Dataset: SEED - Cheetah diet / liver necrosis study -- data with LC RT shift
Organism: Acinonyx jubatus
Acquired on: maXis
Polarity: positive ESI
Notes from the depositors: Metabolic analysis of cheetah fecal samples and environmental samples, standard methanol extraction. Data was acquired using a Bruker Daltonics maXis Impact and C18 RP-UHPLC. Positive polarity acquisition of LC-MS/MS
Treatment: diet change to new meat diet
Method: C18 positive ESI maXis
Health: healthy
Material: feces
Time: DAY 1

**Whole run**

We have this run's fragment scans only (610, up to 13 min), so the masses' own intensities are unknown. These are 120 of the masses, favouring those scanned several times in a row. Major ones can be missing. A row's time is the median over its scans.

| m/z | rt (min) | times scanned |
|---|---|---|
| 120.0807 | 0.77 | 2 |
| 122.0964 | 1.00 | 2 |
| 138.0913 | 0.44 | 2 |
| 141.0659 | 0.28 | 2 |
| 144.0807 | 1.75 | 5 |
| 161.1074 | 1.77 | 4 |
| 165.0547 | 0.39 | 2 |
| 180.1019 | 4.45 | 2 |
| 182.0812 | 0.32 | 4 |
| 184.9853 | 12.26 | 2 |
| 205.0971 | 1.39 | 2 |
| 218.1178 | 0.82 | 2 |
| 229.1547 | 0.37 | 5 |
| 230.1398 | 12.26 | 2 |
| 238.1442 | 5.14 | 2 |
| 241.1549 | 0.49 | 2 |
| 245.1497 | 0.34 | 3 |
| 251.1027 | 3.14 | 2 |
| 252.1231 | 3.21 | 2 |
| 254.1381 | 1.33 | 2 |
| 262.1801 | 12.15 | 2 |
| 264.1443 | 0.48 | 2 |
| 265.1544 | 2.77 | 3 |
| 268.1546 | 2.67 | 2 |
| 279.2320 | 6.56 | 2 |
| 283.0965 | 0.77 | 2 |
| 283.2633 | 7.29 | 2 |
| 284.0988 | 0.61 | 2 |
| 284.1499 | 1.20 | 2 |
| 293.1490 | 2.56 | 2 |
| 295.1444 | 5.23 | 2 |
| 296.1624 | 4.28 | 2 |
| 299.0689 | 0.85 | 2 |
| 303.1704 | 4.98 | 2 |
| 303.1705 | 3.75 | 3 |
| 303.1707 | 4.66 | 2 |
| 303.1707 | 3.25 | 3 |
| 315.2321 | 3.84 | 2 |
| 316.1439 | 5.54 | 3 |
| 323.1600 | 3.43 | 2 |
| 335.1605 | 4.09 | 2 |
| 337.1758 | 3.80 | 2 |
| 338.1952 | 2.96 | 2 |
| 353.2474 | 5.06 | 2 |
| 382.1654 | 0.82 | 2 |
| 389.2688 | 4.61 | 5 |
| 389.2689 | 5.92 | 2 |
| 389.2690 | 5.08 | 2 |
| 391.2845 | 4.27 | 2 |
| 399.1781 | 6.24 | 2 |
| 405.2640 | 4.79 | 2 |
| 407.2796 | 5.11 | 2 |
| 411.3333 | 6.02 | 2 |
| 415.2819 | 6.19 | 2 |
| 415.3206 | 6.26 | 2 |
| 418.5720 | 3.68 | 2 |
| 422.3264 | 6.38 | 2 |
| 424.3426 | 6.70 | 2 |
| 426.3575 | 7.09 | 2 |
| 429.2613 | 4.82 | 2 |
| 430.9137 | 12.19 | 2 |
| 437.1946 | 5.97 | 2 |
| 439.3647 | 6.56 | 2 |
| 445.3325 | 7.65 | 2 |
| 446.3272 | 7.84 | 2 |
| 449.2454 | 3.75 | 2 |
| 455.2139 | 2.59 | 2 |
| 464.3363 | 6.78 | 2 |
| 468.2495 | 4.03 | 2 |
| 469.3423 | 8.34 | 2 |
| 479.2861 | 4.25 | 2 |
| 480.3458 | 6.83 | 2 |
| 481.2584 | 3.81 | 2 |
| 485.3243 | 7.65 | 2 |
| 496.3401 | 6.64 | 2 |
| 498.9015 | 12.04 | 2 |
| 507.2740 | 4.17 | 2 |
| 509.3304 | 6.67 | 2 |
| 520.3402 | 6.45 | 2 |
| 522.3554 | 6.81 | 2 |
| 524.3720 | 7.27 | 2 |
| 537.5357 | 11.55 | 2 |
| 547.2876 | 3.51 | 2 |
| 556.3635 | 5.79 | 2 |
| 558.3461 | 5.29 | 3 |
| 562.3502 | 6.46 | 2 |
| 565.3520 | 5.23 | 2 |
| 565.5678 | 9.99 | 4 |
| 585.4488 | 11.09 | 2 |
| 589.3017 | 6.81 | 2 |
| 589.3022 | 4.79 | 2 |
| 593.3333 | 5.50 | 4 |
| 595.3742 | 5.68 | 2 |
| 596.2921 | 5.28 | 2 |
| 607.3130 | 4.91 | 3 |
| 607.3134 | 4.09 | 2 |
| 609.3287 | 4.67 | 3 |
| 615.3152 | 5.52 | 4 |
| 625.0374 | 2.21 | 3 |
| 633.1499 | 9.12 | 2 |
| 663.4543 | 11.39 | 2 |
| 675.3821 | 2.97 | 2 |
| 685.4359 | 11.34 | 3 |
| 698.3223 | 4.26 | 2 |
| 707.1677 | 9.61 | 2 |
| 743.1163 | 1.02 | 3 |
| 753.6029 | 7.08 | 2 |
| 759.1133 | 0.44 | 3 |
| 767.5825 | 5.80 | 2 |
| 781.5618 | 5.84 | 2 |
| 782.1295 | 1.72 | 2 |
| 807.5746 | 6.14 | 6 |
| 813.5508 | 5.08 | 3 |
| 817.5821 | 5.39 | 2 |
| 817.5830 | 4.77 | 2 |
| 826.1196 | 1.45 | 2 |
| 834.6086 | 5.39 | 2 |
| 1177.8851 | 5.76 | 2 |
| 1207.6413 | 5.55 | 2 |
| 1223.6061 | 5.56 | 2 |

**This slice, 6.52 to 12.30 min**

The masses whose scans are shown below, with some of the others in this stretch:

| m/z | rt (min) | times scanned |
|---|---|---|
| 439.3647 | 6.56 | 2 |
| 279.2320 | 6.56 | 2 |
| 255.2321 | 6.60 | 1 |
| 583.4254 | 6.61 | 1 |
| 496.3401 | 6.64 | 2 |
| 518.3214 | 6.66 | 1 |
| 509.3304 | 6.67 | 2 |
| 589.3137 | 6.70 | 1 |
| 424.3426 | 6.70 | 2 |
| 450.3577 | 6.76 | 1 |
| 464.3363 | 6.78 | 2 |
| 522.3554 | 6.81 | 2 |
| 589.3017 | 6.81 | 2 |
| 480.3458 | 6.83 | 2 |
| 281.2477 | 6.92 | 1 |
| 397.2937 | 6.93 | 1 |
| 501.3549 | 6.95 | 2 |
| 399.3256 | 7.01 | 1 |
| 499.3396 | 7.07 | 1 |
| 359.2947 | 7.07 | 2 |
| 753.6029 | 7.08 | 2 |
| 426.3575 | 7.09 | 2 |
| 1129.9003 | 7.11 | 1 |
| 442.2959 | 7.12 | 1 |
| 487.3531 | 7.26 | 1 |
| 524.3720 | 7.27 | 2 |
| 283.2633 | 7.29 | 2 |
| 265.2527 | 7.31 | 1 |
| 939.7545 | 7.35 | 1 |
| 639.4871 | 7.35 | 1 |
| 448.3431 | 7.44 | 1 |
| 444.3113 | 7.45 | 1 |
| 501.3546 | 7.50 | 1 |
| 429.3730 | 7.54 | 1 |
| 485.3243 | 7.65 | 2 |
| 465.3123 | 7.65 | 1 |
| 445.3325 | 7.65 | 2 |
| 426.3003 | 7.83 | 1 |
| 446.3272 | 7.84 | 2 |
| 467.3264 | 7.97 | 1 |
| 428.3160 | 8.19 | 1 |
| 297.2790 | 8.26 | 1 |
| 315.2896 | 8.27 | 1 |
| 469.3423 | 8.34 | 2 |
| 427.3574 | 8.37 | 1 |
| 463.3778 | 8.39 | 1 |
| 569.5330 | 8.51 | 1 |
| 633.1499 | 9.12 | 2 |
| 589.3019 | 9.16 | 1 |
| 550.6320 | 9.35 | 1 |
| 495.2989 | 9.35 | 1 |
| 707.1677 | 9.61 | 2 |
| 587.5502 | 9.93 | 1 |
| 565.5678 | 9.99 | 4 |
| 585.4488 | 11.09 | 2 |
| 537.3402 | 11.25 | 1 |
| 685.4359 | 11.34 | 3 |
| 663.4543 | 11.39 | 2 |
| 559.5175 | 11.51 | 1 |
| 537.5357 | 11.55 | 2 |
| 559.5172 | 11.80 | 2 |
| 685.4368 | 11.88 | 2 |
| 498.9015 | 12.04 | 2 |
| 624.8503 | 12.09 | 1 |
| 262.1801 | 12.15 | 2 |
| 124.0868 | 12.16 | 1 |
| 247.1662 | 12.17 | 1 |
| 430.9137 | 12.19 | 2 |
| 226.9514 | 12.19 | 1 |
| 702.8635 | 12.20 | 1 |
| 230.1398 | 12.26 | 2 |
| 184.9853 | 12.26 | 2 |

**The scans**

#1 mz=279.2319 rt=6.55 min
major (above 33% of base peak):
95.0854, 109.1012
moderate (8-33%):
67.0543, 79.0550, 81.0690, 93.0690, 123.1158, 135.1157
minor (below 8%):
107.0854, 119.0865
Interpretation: Composition C18H31O2+; not identified further. (p = 1.00). Likely class: Fatty Acyls.
Annotated peaks: 119.0865 = C9H11+ | 109.1012 = C8H13+ | 107.0854 = C8H11+ | 95.0854 = C7H11+ | 93.0690 = C7H9+ | 81.0690 = C6H9+ | 79.0550 = C6H7+ | 67.0543 = C5H7+

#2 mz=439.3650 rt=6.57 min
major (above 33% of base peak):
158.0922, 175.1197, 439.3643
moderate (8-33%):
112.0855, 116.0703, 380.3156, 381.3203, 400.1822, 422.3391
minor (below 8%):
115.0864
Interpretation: A weak lead: FA 18:1 amide of arginine, C24H46N4O3, [M+H]+. (p = 0.51).
Annotated peaks: 439.3643 = C24H47N4O3+ (precursor) | 422.3391 = C24H44N3O3+ (NH3 lost) | 380.3156 = C23H42NO3+ (CH5N3 lost) | 175.1197 = C6H15N4O2+ | 158.0922 = C6H12N3O2+ | 116.0703 = C5H10NO2+ | 115.0864 = C5H11N2O+

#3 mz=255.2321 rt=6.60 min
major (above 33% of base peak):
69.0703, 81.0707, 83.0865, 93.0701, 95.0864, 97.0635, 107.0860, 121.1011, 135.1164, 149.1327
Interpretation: Ion formula probably C16H31O2+. The call may need more than this one scan. (p = 0.71).
Annotated peaks: 135.1164 = C10H15+ | 121.1011 = C9H13+ | 107.0860 = C8H11+ | 95.0864 = C7H11+ | 93.0701 = C7H9+ | 83.0865 = C6H11+ | 81.0707 = C6H9+ | 69.0703 = C5H9+

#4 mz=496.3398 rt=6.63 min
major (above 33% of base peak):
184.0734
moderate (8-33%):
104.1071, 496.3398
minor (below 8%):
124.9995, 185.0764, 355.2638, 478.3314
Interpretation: Fragments are those of a lysophosphatidylcholine. Mass fits LPC 16:0, C24H50NO7P, as [M+H]+.
Annotated peaks: 496.3398 = C24H51NO7P+ (precursor) | 184.0734 = C5H15NO4P+ | 124.9995 = C2H6O4P+ | 104.1071 = C5H14NO+

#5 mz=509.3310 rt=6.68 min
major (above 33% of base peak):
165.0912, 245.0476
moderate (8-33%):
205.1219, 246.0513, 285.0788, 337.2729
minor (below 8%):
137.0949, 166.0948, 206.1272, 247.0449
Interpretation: Likely formula C29H48O5S ([M+H]+, ion C29H49O5S+). (p = 0.88).
Possible structures for C29H48O5S [M+H]+ (probability): Cc1c(C)c2c(c(C)c1OS(=O)(=O)O)CCC(C)(C=CCC(C)CCCC(C)CCCC(C)C)O2 (in silico) (0.10) | none of these (0.90)
Annotated peaks: 337.2729 = C21H37O3+ | 285.0788 = C13H17O5S+ | 245.0476 = C10H13O5S+ | 205.1219 = C13H17O2+ | 165.0912 = C10H13O2+

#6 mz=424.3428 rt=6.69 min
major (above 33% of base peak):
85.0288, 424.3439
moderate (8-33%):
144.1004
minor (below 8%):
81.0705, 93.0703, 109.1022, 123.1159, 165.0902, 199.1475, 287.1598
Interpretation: Composition C25H46NO4+; not identified further. (p = 1.00). Likely class: Fatty Acyls.
Annotated peaks: 424.3439 = C25H46NO4+ (precursor) | 199.1475 = C15H19+ | 165.0902 = C10H13O2+ | 123.1159 = C9H15+ | 93.0703 = C7H9+ | 85.0288 = C4H5O2+ | 81.0705 = C6H9+

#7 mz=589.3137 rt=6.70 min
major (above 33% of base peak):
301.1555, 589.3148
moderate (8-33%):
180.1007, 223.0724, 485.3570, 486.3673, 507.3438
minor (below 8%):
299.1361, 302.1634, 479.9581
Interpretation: Ion formula probably C34H46NaO7+. Another ion of the same compound would help confirm this. (p = 0.59).
Annotated peaks: 589.3148 = C34H46NaO7+ (precursor) | 301.1555 = C20H22NaO+ | 223.0724 = C13H12NaO2+

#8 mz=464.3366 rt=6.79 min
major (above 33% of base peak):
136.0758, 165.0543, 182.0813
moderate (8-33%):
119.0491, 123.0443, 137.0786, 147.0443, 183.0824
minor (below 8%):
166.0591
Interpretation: Composition C27H46NO5+; not identified further. (p = 1.00). Likely class: Carboxylic acids and derivatives.
Annotated peaks: 182.0813 = C9H12NO3+ | 165.0543 = C9H9O3+ | 147.0443 = C9H7O2+ | 136.0758 = C8H10NO+ | 123.0443 = C7H7O2+ | 119.0491 = C8H7O+

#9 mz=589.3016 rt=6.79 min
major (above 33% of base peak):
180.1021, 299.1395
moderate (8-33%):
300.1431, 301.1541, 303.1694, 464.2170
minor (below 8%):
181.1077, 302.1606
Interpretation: Tentatively C=CC1=C(C)C(Cc2[nH]c(Cc3[nH]c(C=C4NC(=O)C(C)=C4CC)c(C)c3CCC(=O)O)c(CCC(=O)O)c2C)NC1=O or a related isomer (C33H40N4O6, [M+H]+). (p = 0.51). Likely class: Tetrapyrroles and derivatives.
Annotated peaks: 464.2170 = C26H30N3O5+ | 303.1694 = C17H23N2O3+ | 302.1606 = C14H24NO6+ | 301.1541 = C17H21N2O3+ | 299.1395 = C17H19N2O3+ | 180.1021 = C10H14NO2+

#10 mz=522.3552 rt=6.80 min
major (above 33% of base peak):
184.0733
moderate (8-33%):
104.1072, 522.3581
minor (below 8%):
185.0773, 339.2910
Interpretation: Level 3: LPC 18:1 | C26H52NO7P | [M+H]+.
Annotated peaks: 522.3581 = C26H53NO7P+ (precursor) | 184.0733 = C5H15NO4P+ | 104.1072 = C5H14NO+

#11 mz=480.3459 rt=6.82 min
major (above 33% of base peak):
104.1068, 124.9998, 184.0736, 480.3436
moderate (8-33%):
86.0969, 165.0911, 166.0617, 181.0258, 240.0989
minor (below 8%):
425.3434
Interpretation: Likely formula C24H50NO6P ([M+H]+, ion C24H51NO6P+). (p = 0.97). Likely class: Glycerophospholipids.
Annotated peaks: 480.3436 = C24H51NO6P+ (precursor) | 240.0989 = C8H19NO5P+ | 184.0736 = C5H15NO4P+ | 181.0258 = C5H10O5P+ | 166.0617 = C9H10O3+• | 165.0911 = C10H13O2+ | 124.9998 = C2H6O4P+ | 104.1068 = C5H14NO+ | 86.0969 = C5H12N+

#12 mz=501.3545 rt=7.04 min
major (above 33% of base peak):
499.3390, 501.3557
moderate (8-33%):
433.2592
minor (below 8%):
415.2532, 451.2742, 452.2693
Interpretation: Ion formula probably C29H50NaO5+.

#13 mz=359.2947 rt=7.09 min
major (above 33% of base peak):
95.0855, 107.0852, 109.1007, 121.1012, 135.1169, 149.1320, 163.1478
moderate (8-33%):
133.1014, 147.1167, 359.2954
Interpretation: Tentatively Lithocholic acid, CC(CCC(=O)O)C1CCC2C3CCC4CC(O)CCC4(C)C3CCC12C (C24H40O3, [M+H-H2O]+). (p = 0.60). Likely class: Steroids and steroid derivatives.
Possible structures for C24H40O3 [M+H-H2O]+ (probability): Lithocholic acid, CC(CCC(=O)O)C1CCC2C3CCC4CC(O)CCC4(C)C3CCC12C (0.60) | CC(CCC(=O)O)C1CCC2C3CCC4CCCC(O)C4(C)C3CCC12C (0.04) | 7alpha-Hydroxy-5beta-cholan-24-oic Acid, CC(CCC(=O)O)C1CCC2C3C(O)CC4CCCCC4(C)C3CCC12C (0.03) | none of these (0.33)
Annotated peaks: 359.2954 = C24H39O2+ (precursor) | 163.1478 = C12H19+ | 149.1320 = C11H17+ | 147.1167 = C11H15+ | 135.1169 = C10H15+ | 133.1014 = C10H13+ | 121.1012 = C9H13+ | 109.1007 = C8H13+ | 107.0852 = C8H11+ | 95.0855 = C7H11+

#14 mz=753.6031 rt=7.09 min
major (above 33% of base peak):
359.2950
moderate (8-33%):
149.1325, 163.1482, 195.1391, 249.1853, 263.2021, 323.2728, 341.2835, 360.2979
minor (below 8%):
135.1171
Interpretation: Elutes with scan 13, and together they fit one molecule, C24H40O3, as [M+H-H2O]+ there and [2M+H]+ here. The ion is then C48H81O6+.
Annotated peaks: 359.2950 = C24H39O2+ | 341.2835 = C24H37O+ | 323.2728 = C24H35+ | 249.1853 = C16H25O2+ | 163.1482 = C12H19+ | 149.1325 = C11H17+ | 135.1171 = C10H15+

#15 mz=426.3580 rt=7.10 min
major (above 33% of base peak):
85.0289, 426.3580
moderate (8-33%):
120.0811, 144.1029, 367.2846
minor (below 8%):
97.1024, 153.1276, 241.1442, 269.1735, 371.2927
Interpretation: [M+H]+ of CAR 18:1, C25H47NO4 (rule-based lipid annotation). The chain is known only by its carbons and double bonds.
Annotated peaks: 426.3580 = C25H48NO4+ (precursor) | 367.2846 = C22H39O4+ (C3H9N lost) | 241.1442 = C13H21O4+ | 153.1276 = C10H17O+ | 144.1029 = C7H14NO2+ | 120.0811 = C8H10N+ | 85.0289 = C4H5O2+

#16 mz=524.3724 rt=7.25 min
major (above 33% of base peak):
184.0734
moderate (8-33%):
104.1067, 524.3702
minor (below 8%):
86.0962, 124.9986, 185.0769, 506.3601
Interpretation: Fragments are those of a lysophosphatidylcholine. Mass fits LPC 18:0, C26H54NO7P, as [M+H]+. Branching and the place of the chain on the backbone are not determined.
Annotated peaks: 524.3702 = C26H55NO7P+ (precursor) | 506.3601 = C26H53NO6P+ (H2O lost) | 184.0734 = C5H15NO4P+ | 104.1067 = C5H14NO+ | 86.0962 = C5H12N+

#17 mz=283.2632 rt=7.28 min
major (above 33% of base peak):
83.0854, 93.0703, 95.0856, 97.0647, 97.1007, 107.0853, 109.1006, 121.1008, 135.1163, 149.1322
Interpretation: Likely formula C18H34O2 ([M+H]+, ion C18H35O2+). (p = 0.86). Likely class: Fatty Acyls.
Annotated peaks: 149.1322 = C11H17+ | 135.1163 = C10H15+ | 121.1008 = C9H13+ | 109.1006 = C8H13+ | 107.0853 = C8H11+ | 97.1007 = C7H13+ | 97.0647 = C6H9O+ | 95.0856 = C7H11+ | 93.0703 = C7H9+ | 83.0854 = C6H11+

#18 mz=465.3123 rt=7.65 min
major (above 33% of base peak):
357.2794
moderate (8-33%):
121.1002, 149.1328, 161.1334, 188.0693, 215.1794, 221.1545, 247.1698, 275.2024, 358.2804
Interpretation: Small ions: 149.1328 C11H17+.

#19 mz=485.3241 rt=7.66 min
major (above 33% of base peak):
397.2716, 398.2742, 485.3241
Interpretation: Likely formula C28H46O5 ([M+Na]+, ion C28H46NaO5+). (p = 0.97).
Possible structures for C28H46O5 [M+Na]+ (probability): CCCC(=O)OC1CCC2(C)C(C1)CC(O)C1C2CCC2(C)C(C(C)CCC(=O)O)CCC12 (in silico) (0.06) | CC(CCC(=O)OCC=CCO)C1CCC2C3CCC4CC(O)CCC4(C)C3CC(O)C12C (0.04) | CCCC(=O)OC1CCC2(C)C(CCC3C2CC(O)C2(C)C(C(C)CCC(=O)O)CCC32)C1 (in silico) (0.04) | none of these (0.86)
Annotated peaks: 485.3241 = C28H46NaO5+ (precursor) | 397.2716 = C24H38NaO3+ (C4H8O2 lost)

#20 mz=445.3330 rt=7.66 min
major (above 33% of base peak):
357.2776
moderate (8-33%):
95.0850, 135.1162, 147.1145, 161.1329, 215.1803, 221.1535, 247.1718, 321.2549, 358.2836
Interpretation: Tentatively CC(CCC(=O)OCC=CCO)C1CCC2C3CCC4CC(O)CCC4(C)C3CC(O)C12C (C28H46O5, [M+H-H2O]+). (p = 0.58). Likely class: Steroids and steroid derivatives.
Possible structures for C28H46O5 [M+H-H2O]+ (probability): CC(CCC(=O)OCC=CCO)C1CCC2C3CCC4CC(O)CCC4(C)C3CC(O)C12C (0.58) | CC(CCC(=O)OCC=CCO)C1CCC2C3C(O)CC4CC(O)CCC4(C)C3CCC12C (0.16) | none of these (0.26)
Annotated peaks: 357.2776 = C24H37O2+ (C4H8O2 lost) | 221.1535 = C14H21O2+ | 215.1803 = C16H23+ | 161.1329 = C12H17+ | 135.1162 = C10H15+ | 95.0850 = C7H11+

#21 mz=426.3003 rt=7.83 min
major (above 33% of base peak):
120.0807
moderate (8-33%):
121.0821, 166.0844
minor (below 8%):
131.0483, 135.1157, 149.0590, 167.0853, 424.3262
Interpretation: Small ions: 120.0807 C8H10N+. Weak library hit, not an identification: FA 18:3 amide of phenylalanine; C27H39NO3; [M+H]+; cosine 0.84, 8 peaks.

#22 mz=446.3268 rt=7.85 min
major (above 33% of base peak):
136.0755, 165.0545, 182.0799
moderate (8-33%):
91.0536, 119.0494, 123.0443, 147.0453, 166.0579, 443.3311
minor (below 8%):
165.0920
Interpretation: Composition C27H44NO4+; not identified further. (p = 1.00). Likely class: Carboxylic acids and derivatives.
Annotated peaks: 165.0545 = C9H9O3+ | 136.0755 = C8H10NO+ | 123.0443 = C7H7O2+ | 119.0494 = C8H7O+ | 91.0536 = C7H7+

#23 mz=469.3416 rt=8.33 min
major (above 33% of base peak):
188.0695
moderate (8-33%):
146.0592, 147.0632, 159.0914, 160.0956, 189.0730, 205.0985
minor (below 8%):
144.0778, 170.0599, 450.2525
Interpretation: [M+H]+ of FA 18:1 amide of tryptophan, C29H44N2O3; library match, given at the level the spectrum supports. Belongs to N-acyl amide.
Annotated peaks: 170.0599 = C11H8NO+ | 159.0914 = C10H11N2+ | 146.0592 = C9H8NO+

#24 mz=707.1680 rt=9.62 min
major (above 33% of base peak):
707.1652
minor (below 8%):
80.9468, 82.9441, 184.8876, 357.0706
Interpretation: Likely siloxane background ion. A better scan would help confirm this. (p = 0.93)

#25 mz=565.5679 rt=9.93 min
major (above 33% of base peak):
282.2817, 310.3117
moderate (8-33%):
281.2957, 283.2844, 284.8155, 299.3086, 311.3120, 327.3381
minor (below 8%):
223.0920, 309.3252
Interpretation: Ion formula probably C36H73N2O2+. The call may need more than this one scan.

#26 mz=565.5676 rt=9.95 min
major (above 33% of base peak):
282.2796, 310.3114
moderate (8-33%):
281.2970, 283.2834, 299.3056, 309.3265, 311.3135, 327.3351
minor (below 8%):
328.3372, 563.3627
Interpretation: Ion formula probably C36H73N2O2+. The call may need more than this one scan. (p = 0.83).
Possible structures for C36H72N2O2 [M+H]+ (probability): N-[2-(hexadecanoylamino)ethyl]octadecanamide, CCCCCCCCCCCCCCCCCC(=O)NCCNC(=O)CCCCCCCCCCCCCCC (0.11) | CCCCCCCCCCCCCCCC(=O)NCCN(CC)C(=O)CCCCCCCCCCCCCCC (in silico) (0.05) | none of these (0.84)
Annotated peaks: 310.3114 = C20H40NO+ | 309.3265 = C20H41N2+ | 299.3056 = C18H39N2O+ | 282.2796 = C18H36NO+

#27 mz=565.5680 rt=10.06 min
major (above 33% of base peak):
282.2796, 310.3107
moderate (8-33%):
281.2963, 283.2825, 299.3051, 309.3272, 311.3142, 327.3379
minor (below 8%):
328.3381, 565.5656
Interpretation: [M+H]+ of C36H72N2O2; probably N-[2-(hexadecanoylamino)ethyl]octadecanamide, CCCCCCCCCCCCCCCCCC(=O)NCCNC(=O)CCCCCCCCCCCCCCC or a near isomer. (p = 0.73). Likely class: Fatty Acyls.
Annotated peaks: 565.5656 = C36H73N2O2+ (precursor) | 327.3379 = C20H43N2O+ | 310.3107 = C20H40NO+ | 309.3272 = C20H41N2+ | 299.3051 = C18H39N2O+ | 282.2796 = C18H36NO+

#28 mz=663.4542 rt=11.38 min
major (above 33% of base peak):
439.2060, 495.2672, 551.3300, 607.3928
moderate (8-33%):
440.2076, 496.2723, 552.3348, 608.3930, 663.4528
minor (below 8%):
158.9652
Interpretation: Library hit: Tris(2,4-di-tert-butylphenyl)phosphate; C42H63O4P; [M+H]+; CC(C)(C)c1ccc(OP(=O)(Oc2ccc(C(C)(C)C)cc2C(C)(C)C)Oc2ccc(C(C)(C)C)cc2C(C)(C)C)c(C(C)(C)C)c1. No standard was run, so an isomer is possible. Compound class: Organic acids and derivatives > Organic phosphoric acids and derivatives.
Annotated peaks: 663.4528 = C42H64O4P+ (precursor) | 607.3928 = C38H56O4P+ (C4H8 lost) | 551.3300 = C34H48O4P+ | 495.2672 = C30H40O4P+

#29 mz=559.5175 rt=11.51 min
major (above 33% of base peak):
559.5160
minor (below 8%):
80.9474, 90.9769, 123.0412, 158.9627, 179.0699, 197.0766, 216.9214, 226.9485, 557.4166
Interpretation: Likely inorganic or metal-containing ion. A better scan would help confirm this. (p = 0.78)

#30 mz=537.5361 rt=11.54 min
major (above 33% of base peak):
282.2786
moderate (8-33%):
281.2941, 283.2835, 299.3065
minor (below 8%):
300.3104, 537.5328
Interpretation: Likely formula C34H68N2O2 ([M+H]+, ion C34H69N2O2+). A better scan would help confirm this. (p = 0.73).
Possible structures for C34H68N2O2 [M+H]+ (probability): N-[2-(hexadecanoylamino)ethyl]hexadecanamide, CCCCCCCCCCCCCCCC(=O)NCCNC(=O)CCCCCCCCCCCCCCC (0.32) | 2-hexyl-N-[2-(2-hexyldecanoylamino)ethyl]decanamide, CCCCCCCCC(CCCCCC)C(=O)NCCNC(=O)C(CCCCCC)CCCCCCCC (0.05) | none of these (0.63)
Annotated peaks: 537.5328 = C34H69N2O2+ (precursor) | 299.3065 = C18H39N2O+ | 282.2786 = C18H36NO+

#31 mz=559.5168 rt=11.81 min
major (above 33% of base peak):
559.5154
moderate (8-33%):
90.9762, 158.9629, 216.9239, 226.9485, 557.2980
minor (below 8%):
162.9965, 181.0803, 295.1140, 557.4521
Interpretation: Likely inorganic or metal-containing ion. (p = 0.80)

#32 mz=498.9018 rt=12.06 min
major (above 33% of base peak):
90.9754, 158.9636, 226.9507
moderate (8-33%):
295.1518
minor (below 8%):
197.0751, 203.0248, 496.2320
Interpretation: Likely salt cluster ion. (p = 0.80)

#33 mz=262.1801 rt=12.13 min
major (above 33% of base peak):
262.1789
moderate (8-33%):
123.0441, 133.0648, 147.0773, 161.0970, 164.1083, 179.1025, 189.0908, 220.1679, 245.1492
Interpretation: Composition C16H24NO2+; not identified further. A better scan would help confirm this.

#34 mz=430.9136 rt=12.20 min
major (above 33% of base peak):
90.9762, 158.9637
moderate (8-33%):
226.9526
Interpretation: Likely salt cluster ion. (p = 0.84)

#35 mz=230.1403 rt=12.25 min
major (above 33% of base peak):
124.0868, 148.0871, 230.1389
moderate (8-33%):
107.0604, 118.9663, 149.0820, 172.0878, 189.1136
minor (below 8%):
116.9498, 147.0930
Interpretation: Composition C12H16N5+; not identified further. (p = 1.00). Likely class: Diazines.
Annotated peaks: 230.1389 = C12H16N5+ (precursor) | 189.1136 = C10H13N4+ (C2H3N lost) | 172.0878 = C10H10N3+ (C2H6N2 lost) | 149.0820 = C7H9N4+ (C5H7N lost) | 148.0871 = C8H10N3+ (C4H6N2 lost) | 124.0868 = C6H10N3+ | 107.0604 = C6H7N2+

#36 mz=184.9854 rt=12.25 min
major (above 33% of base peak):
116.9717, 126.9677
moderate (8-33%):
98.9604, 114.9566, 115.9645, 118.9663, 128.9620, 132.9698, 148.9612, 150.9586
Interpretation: Likely inorganic or metal-containing ion. (p = 0.80)

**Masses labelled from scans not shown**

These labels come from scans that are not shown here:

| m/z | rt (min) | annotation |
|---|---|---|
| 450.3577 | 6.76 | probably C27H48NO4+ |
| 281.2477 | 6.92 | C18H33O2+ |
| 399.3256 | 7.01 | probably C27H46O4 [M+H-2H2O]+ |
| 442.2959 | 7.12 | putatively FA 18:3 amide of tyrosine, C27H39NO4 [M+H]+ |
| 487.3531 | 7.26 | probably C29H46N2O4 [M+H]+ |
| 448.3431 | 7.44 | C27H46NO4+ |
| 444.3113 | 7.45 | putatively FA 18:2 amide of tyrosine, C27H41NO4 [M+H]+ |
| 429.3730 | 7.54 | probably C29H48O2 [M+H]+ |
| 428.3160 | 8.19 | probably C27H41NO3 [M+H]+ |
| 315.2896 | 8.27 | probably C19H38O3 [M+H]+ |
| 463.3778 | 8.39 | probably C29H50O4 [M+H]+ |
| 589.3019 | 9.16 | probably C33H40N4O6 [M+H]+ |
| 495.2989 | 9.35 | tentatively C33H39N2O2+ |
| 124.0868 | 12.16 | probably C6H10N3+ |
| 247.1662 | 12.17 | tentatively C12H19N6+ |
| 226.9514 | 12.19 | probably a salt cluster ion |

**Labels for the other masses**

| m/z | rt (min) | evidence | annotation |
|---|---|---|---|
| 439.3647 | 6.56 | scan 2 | tentatively FA 18:1 amide of arginine, C24H46N4O3 [M+H]+ |
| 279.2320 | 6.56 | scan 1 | C18H31O2+ |
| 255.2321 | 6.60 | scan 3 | tentatively C16H31O2+ |
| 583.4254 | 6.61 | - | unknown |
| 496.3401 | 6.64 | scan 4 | LPC 16:0, C24H50NO7P [M+H]+ |
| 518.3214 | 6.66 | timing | probably [M+Na]+ of the molecule that gives 496.3401 (LPC 16:0) |
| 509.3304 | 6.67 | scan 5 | probably C29H48O5S [M+H]+ |
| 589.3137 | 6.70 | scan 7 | tentatively C34H46NaO7+ |
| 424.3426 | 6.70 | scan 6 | C25H46NO4+ |
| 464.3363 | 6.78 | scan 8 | C27H46NO5+ |
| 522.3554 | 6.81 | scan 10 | LPC 18:1, C26H52NO7P [M+H]+ |
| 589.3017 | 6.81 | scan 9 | tentatively C=CC1=C(C)C(Cc2[nH]c(Cc3[nH]c(C=C4NC(=O)C(C)=C4CC)c(C)c3CCC(=O)O)c(CCC(=O)O)c2C)NC1=O or an isomer, C33H40N4O6 [M+H]+ |
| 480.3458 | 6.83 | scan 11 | probably C24H50NO6P [M+H]+ |
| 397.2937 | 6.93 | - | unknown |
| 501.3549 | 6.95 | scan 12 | tentatively C29H50NaO5+ |
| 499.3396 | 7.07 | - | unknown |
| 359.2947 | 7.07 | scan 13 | tentatively Lithocholic acid, C24H40O3 [M+H-H2O]+ |
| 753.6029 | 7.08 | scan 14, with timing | probably [2M+H]+ of the molecule that gives 359.2947 (tentatively Lithocholic acid) |
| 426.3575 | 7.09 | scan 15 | CAR 18:1, C25H47NO4 [M+H]+ |
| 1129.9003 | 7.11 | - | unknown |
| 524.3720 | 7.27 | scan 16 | LPC 18:0, C26H54NO7P [M+H]+ |
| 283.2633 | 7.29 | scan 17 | probably C18H34O2 [M+H]+ |
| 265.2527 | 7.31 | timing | probably [M+H-H2O]+ of the molecule that gives 283.2633 (C18H34O2) |
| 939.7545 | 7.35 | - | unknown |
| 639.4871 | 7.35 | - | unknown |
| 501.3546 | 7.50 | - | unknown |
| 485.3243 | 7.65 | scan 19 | probably C28H46O5 [M+Na]+ |
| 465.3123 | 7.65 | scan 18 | unknown |
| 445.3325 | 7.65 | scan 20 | tentatively CC(CCC(=O)OCC=CCO)C1CCC2C3CCC4CC(O)CCC4(C)C3CC(O)C12C, C28H46O5 [M+H-H2O]+ |
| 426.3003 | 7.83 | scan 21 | unknown |
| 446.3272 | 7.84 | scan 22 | C27H44NO4+ |
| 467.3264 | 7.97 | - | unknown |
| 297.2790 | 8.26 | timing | probably [M+H-H2O]+ of the molecule that gives 315.2896 (C19H38O3) |
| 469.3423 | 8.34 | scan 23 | putatively FA 18:1 amide of tryptophan, C29H44N2O3 [M+H]+ |
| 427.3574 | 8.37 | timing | probably [M+H-2H2O]+ of the molecule that gives 463.3778 (C29H50O4) |
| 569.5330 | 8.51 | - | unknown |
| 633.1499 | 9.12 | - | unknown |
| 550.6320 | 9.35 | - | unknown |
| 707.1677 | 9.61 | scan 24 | probably a siloxane background ion |
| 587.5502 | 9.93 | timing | probably [M+Na]+ of the molecule that gives 565.5678 (likely N-[2-(hexadecanoylamino)ethyl]octadecanamide or an isomer), usually a lab contaminant |
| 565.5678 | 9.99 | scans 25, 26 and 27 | likely N-[2-(hexadecanoylamino)ethyl]octadecanamide or an isomer, C36H72N2O2 [M+H]+, usually a lab contaminant |
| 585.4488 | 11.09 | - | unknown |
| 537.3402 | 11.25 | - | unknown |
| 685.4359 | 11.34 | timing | probably [M+Na]+ of the molecule that gives 663.4543 (putatively Tris(2,4-di-tert-butylphenyl)phosphate), usually a lab contaminant |
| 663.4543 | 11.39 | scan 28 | putatively Tris(2,4-di-tert-butylphenyl)phosphate, C42H63O4P [M+H]+, usually a lab contaminant |
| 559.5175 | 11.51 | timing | probably [M+Na]+ of the molecule that gives 537.5357 (C34H68N2O2) |
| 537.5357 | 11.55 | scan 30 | probably C34H68N2O2 [M+H]+ |
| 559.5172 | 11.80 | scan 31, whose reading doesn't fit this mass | unknown |
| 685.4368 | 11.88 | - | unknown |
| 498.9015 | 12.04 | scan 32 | probably a salt cluster ion |
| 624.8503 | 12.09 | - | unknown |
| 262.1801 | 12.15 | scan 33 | probably C16H24NO2+ |
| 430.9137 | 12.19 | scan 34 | probably a salt cluster ion |
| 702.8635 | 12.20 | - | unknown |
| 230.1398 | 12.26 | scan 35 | C12H16N5+ |
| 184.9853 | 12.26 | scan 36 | probably an inorganic or metal-containing ion |

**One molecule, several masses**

- At 6.64 min, 2 masses probably come from one molecule, LPC 16:0 (C24H50NO7P): 496.3401 [M+H]+ and 518.3214 [M+Na]+.
- At 7.07 min, 2 masses probably come from one molecule, tentatively Lithocholic acid (C24H40O3): 359.2947 [M+H-H2O]+ and 753.6029 [2M+H]+.
- At 7.29 min, 2 masses probably come from one molecule, C18H34O2: 283.2633 [M+H]+ and 265.2527 [M+H-H2O]+.
- At 8.27 min, 2 masses probably come from one molecule, C19H38O3: 315.2896 [M+H]+ and 297.2790 [M+H-H2O]+.
- At 8.39 min, 2 masses probably come from one molecule, C29H50O4: 463.3778 [M+H]+ and 427.3574 [M+H-2H2O]+.
- At 9.99 min, 2 masses probably come from one molecule, likely N-[2-(hexadecanoylamino)ethyl]octadecanamide or an isomer (C36H72N2O2), usually a lab contaminant: 565.5678 [M+H]+ and 587.5502 [M+Na]+.
- At 11.39 min, 2 masses probably come from one molecule, putatively Tris(2,4-di-tert-butylphenyl)phosphate (C42H63O4P), usually a lab contaminant: 663.4543 [M+H]+ and 685.4359 [M+Na]+.
- At 11.55 min, 2 masses probably come from one molecule, C34H68N2O2: 537.5357 [M+H]+ and 559.5175 [M+Na]+.